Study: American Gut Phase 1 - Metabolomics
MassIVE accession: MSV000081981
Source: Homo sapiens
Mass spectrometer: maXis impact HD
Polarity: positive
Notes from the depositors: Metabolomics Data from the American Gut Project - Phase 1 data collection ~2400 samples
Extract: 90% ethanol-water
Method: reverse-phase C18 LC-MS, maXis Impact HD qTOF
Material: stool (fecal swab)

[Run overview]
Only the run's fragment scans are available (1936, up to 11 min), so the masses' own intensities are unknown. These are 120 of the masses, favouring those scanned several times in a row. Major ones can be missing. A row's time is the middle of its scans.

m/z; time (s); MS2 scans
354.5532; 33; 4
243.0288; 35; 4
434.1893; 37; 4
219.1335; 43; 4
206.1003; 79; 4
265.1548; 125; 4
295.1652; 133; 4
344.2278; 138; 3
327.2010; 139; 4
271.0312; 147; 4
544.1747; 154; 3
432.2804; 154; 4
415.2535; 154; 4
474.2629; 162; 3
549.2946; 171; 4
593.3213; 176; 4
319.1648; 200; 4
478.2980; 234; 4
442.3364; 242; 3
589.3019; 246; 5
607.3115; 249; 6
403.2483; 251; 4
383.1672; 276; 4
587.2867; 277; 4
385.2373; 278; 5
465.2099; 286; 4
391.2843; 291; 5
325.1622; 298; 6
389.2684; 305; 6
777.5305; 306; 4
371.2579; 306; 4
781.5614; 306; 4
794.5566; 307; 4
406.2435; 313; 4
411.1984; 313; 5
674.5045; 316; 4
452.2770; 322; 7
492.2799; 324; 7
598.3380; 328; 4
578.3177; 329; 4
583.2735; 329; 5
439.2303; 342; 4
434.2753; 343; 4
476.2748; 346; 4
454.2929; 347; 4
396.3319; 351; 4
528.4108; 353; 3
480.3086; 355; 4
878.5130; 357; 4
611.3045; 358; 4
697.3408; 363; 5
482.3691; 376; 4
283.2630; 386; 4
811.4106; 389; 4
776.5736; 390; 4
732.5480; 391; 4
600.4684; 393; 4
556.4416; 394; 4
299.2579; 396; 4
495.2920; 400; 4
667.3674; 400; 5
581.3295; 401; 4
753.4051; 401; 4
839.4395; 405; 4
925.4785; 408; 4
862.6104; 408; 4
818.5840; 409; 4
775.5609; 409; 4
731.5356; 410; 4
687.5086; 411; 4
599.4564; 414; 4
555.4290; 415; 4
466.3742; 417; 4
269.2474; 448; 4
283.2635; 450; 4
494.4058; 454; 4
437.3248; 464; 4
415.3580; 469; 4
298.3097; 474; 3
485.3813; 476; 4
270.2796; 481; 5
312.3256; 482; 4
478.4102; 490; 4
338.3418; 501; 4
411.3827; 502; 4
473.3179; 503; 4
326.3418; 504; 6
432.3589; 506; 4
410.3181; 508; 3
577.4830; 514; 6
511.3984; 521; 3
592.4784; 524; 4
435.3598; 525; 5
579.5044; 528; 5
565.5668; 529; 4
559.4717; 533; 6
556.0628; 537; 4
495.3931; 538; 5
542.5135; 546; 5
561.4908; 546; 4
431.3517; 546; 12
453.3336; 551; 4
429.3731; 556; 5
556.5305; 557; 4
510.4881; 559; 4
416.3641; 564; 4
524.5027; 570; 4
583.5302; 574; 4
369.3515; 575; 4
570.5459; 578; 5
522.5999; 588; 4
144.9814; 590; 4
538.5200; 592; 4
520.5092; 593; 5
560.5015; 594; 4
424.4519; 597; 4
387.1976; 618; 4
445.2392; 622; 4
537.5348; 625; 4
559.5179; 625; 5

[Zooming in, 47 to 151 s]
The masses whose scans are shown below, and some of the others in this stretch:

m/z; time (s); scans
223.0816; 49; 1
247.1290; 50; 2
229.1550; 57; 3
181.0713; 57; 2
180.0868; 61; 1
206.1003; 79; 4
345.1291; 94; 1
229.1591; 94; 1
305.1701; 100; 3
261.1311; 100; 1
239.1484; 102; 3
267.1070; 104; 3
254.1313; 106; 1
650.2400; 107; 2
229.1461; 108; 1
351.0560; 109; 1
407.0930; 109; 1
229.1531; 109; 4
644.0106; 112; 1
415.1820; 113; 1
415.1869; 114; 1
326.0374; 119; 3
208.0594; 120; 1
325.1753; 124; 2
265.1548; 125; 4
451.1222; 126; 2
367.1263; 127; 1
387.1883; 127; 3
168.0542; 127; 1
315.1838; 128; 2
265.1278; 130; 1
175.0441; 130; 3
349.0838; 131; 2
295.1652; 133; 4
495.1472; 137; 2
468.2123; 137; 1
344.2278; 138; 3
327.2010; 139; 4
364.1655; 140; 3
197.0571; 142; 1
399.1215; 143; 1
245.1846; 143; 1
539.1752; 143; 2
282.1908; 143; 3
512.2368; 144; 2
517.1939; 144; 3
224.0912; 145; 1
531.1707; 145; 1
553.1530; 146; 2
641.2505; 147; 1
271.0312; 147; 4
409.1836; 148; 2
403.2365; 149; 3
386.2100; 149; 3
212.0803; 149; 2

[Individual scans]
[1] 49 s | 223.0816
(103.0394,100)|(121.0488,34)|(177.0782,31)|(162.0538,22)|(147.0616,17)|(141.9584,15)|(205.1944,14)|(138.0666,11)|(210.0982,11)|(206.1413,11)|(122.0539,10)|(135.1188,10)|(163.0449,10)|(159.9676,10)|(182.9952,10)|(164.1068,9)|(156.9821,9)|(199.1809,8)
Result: Ion formula probably C8H15O7+.

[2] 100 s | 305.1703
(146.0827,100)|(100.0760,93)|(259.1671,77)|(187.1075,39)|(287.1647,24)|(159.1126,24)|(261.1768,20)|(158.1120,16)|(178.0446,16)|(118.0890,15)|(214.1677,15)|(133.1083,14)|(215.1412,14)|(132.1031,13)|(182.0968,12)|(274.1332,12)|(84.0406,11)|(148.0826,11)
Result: Neutral losses: C6H10O4 to 159.1126. By mass alone: 100.0760 C5H10NO+. No confident formula. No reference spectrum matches.

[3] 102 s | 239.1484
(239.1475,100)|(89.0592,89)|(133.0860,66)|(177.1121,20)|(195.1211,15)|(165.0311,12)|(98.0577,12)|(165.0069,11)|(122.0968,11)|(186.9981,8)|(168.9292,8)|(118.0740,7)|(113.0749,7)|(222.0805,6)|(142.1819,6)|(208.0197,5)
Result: Likely pentaethylene glycol, OCCOCCOCCOCCOCCO (C10H22O6, [M+H]+). A better scan would help confirm this.
Possible structures for C10H22O6 [M+H]+ (probability):
- pentaethylene glycol, OCCOCCOCCOCCOCCO: 86%
- not listed: 14%
Fragment ions:
- 239.1475 C10H23O6+ (precursor)
- 89.0592 C4H9O2+ (*CCOCCO)

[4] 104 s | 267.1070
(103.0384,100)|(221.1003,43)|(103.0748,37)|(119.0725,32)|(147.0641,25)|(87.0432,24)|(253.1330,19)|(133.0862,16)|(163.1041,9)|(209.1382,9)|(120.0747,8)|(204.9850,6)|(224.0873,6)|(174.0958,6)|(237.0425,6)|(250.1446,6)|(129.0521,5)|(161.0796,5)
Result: Ion formula probably C10H19O8+.
Possible structures for C10H18O8 [M+H]+ (probability):
- COC(=O)OCCOCCOCCOC(=O)OC: 14%
- O=C(COCCOCC(=O)OCCO)OCCO: 5%
- not listed: 81%
Fragment ions:
- 147.0641 C6H11O4+ loss of C4H8O4
- 103.0748 C5H11O2+ loss of C5H8O6
- 103.0384 C4H7O3+ loss of C6H12O5
- 87.0432 C4H7O2+ loss of C6H12O6

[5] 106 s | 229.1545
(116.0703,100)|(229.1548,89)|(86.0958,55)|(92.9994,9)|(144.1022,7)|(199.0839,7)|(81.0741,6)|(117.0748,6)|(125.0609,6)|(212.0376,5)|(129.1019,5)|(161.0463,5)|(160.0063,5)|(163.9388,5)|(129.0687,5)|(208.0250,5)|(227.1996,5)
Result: Likely formula C11H20N2O3 ([M+H]+, ion C11H21N2O3+). A better scan would help confirm this.
Possible structures for C11H20N2O3 [M+H]+ (probability):
- H-Ile-Pro-OH, CCC(C)C(N)C(=O)N1CCCC1C(=O)O: 17%
- Leucylproline, CC(C)CC(N)C(=O)N1CCCC1C(=O)O: 13%
- not listed: 70%
Fragment ions:
- 229.1548 C11H21N2O3+ (precursor)
- 144.1022 C7H14NO2+ loss of C4H7NO
- 129.1019 C6H13N2O+ loss of C5H8O2
- 116.0703 C5H10NO2+ loss of C6H11NO
- 86.0958 C5H12N+ loss of C6H9NO3

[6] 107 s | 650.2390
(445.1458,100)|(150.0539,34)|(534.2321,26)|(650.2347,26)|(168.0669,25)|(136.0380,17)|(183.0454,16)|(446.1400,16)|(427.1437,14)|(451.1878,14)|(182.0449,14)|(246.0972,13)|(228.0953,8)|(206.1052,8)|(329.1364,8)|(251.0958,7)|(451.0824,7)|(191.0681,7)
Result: Ion formula probably C24H41N3NaO16+.
Possible structures for C24H41N3O16 [M+Na]+ (probability):
- Triacetylchitotriose, CC(=O)NC1C(O)OC(CO)C(OC2OC(CO)C(OC3OC(CO)C(O)C(O)C3NC(C)=O)C(O)C2NC(C)=O)C1O: 24%
- not listed: 76%
Fragment ions:
- 650.2347 C24H41N3NaO16+ (precursor)
- 534.2321 C22H36N3O12+ loss of C2H5NaO4
- 451.1878 C16H32N2NaO11+ loss of C8H9NO5
- 246.0972 C10H16NO6+
- 228.0953 C7H15N3NaO4+
- 191.0681 C9H12NaO3+
- 182.0449 C8H8NO4+
- 150.0539 C8H8NO2+

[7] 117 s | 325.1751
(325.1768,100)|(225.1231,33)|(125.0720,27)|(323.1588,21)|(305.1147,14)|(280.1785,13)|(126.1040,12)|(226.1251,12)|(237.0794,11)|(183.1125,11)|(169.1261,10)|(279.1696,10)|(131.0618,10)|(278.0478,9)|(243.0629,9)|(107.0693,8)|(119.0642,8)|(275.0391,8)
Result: Neutral losses: CH2O2 to 279.1696. By mass alone: 107.0693 C4H11O3+. No confident formula. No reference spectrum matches.

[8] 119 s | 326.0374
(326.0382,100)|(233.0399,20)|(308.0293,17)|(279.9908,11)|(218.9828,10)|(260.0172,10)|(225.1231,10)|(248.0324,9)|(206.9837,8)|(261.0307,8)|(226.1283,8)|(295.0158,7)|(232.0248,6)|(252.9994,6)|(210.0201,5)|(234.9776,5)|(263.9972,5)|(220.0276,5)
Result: Ion formula probably C11H12N5O3S2+.

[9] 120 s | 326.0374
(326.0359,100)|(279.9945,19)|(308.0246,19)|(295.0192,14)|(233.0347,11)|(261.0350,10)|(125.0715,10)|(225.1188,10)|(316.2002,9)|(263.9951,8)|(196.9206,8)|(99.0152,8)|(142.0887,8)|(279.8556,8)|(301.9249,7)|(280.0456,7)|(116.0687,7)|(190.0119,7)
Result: Likely Urothion, CSc1c(C(O)CO)sc2nc3nc(N)[nH]c(=O)c3nc12 (C11H11N5O3S2, [M+H]+).

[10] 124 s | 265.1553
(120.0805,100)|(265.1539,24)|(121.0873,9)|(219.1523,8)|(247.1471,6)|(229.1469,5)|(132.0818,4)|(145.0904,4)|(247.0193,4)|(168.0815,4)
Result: Likely formula C14H20N2O3 ([M+H]+, ion C14H21N2O3+). A better scan would help confirm this.
Possible structures for C14H20N2O3 [M+H]+ (probability):
- Phenylalanylvaline, CC(C)C(NC(=O)C(N)Cc1ccccc1)C(=O)O: 11%
- not listed: 89%
Fragment ions:
- 265.1539 C14H21N2O3+ (precursor)
- 168.0815 C12H10N+
- 120.0805 C8H10N+ loss of C6H11NO3

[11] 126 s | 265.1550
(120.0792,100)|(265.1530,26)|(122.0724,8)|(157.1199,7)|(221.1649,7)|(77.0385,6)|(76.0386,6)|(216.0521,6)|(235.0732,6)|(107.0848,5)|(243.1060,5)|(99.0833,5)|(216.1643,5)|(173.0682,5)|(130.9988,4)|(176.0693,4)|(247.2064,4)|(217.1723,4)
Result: The ion is C14H21N2O3+. A better scan would help confirm this.

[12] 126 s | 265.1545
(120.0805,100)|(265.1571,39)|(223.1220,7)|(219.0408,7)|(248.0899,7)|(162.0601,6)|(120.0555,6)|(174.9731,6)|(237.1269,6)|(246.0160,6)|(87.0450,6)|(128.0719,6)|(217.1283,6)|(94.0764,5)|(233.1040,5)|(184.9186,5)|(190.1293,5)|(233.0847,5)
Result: Likely formula C14H20N2O3 ([M+H]+, ion C14H21N2O3+).
Fragment ions:
- 265.1571 C14H21N2O3+ (precursor)
- 120.0805 C8H10N+ loss of C6H11NO3

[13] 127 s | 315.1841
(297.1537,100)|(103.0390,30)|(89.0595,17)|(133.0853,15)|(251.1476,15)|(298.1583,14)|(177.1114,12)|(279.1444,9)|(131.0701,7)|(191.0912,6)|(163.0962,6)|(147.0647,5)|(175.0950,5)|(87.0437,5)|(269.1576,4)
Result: Likely magnesium adduct ion: MgC15H31O3S+.

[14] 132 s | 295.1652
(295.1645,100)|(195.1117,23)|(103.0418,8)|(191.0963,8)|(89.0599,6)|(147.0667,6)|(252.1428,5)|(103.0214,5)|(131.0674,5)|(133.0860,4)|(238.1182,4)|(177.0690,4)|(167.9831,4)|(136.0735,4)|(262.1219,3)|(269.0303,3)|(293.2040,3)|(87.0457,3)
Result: Ion formula probably C15H23N2O4+.

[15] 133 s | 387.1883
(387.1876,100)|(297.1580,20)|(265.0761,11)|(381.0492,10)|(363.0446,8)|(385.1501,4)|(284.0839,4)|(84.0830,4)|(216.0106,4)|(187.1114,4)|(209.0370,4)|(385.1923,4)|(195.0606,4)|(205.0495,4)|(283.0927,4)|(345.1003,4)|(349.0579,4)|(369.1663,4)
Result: No confident formula. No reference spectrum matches.

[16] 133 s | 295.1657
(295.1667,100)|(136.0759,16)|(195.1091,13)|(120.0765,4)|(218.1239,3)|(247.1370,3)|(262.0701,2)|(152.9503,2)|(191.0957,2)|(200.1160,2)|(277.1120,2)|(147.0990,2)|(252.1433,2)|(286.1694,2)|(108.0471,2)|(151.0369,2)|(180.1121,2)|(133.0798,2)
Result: The ion is C15H23N2O4+. A better scan would help confirm this.

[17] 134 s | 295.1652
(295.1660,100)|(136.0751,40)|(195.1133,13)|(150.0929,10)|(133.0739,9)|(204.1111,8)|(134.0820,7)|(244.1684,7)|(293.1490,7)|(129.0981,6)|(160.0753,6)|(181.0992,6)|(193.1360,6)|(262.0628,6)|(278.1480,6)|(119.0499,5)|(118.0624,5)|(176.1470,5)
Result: Likely formula C15H22N2O4 ([M+H]+, ion C15H23N2O4+).
Fragment ions:
- 295.1660 C15H23N2O4+ (precursor)
- 195.1133 C10H15N2O2+ loss of C5H8O2
- 160.0753 C10H10NO+ loss of C5H13NO3
- 136.0751 C8H10NO+ loss of C7H13NO3
- 134.0820 C5H12NO3+ loss of C10H11NO
- 119.0499 C8H7O+ loss of C7H16N2O3

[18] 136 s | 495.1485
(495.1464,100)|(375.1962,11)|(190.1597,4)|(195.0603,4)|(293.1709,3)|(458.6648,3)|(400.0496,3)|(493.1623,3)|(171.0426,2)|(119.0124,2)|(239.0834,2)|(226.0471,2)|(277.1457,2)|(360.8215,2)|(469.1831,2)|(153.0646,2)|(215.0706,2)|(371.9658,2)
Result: Neutral losses: C12H20O10 to 171.0426. No confident formula. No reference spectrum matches.

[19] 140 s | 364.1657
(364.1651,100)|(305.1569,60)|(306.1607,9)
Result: Ion formula probably C21H22N3O3+. A better scan would help confirm this.

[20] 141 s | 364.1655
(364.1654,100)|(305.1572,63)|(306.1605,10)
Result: Ion formula probably C21H22N3O3+. A better scan would help confirm this.

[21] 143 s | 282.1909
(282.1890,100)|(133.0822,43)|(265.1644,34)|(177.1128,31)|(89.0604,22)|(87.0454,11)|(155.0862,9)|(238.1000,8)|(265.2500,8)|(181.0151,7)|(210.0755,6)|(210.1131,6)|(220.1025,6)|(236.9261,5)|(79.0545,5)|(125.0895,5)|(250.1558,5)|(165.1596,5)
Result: Ion formula probably C12H28NO6+.

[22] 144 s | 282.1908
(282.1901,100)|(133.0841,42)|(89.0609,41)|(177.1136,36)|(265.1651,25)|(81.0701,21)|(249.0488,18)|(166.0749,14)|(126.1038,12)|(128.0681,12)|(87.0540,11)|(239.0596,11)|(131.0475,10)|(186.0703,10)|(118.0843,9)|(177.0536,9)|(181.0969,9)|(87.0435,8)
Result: The ion is C12H28NO6+. A better scan would help confirm this.

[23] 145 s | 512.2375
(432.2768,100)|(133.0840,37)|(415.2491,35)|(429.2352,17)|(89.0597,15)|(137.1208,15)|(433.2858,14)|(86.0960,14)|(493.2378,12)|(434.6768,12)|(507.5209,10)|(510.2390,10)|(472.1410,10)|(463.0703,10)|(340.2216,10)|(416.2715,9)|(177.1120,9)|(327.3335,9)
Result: Ion formula probably C18H42NO13S+. A better scan would help confirm this.

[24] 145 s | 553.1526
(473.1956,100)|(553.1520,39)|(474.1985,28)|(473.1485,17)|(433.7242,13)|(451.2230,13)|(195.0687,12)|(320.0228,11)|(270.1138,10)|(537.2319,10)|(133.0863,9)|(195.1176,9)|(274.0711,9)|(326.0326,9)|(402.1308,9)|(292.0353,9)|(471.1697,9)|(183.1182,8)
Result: Neutral losses: SO3 to 473.1956. No confident formula. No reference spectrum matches.

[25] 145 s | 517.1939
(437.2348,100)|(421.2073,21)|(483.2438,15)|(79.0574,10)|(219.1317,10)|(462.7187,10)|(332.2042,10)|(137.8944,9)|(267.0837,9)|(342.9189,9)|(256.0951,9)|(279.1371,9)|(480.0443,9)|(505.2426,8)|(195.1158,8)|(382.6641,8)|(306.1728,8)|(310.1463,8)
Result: Ion formula probably C18H38NaO13S+. Another ion of the same compound would help confirm this.
Fragment ions:
- 437.2348 C18H38NaO10+ loss of SO3
- 195.1158 C15H15+

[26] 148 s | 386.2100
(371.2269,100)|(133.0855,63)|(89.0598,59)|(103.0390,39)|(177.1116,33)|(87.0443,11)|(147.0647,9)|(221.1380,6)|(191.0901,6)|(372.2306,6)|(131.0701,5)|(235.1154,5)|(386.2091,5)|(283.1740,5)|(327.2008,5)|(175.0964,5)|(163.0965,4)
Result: Likely magnesium adduct ion: MgC13H34N2O9+.

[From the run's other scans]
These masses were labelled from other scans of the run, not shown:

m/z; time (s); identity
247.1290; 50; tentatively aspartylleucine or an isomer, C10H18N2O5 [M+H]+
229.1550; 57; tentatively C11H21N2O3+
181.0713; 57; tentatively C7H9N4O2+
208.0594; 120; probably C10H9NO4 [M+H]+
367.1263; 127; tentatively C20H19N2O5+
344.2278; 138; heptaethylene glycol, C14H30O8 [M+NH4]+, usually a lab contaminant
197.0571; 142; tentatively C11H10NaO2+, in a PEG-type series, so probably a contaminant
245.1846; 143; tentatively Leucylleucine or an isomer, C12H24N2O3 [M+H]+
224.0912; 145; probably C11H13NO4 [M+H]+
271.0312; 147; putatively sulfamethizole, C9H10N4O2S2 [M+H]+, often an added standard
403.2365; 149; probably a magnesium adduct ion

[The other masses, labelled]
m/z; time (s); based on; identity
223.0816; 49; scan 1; tentatively C8H15O7+
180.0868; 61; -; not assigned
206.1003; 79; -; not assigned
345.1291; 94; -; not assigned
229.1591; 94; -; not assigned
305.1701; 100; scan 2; not assigned
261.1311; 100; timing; probably [M+Na]+ of the molecule that gives 239.1484 (likely pentaethylene glycol), usually a lab contaminant
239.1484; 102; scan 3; likely pentaethylene glycol, C10H22O6 [M+H]+, usually a lab contaminant
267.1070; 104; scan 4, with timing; tentatively C10H19O8+, though it may just be [M+K]+ of the molecule that gives 229.1531 (C11H20N2O3)
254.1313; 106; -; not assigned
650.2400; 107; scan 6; tentatively C24H41N3NaO16+
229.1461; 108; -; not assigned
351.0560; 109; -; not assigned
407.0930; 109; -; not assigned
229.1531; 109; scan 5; probably C11H20N2O3 [M+H]+
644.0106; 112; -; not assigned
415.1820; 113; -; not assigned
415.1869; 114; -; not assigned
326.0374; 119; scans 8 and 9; likely Urothion, C11H11N5O3S2 [M+H]+
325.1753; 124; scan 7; not assigned
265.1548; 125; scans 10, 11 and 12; probably C14H20N2O3 [M+H]+
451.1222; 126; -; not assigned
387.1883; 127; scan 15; not assigned
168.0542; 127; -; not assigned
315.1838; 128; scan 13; probably a magnesium adduct ion
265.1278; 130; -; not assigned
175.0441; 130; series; likely a PEG-type polymer or detergent, one of a series 44.026 Da apart in neutral mass
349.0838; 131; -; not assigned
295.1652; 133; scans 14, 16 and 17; probably C15H22N2O4 [M+H]+
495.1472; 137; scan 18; not assigned
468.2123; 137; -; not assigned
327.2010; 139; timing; probably [M+H]+ of the molecule that gives 344.2278 (heptaethylene glycol), usually a lab contaminant
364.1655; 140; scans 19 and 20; tentatively C21H22N3O3+
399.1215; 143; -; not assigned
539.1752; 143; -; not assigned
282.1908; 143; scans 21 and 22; tentatively C12H28NO6+
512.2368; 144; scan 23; tentatively C18H42NO13S+
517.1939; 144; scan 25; tentatively C18H38NaO13S+
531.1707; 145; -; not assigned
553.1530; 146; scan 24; not assigned
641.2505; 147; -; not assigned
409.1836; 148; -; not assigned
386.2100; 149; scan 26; probably a magnesium adduct ion
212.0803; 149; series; likely a PEG-type polymer or detergent, one of a series 44.026 Da apart in neutral mass

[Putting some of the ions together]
- At 102 s, 2 masses probably come from one molecule, likely pentaethylene glycol (C10H22O6), usually a lab contaminant: 239.1484 [M+H]+ and 261.1311 [M+Na]+.
- At 138 s, 2 masses probably come from one molecule, heptaethylene glycol (C14H30O8), usually a lab contaminant: 344.2278 [M+NH4]+ and 327.2010 [M+H]+.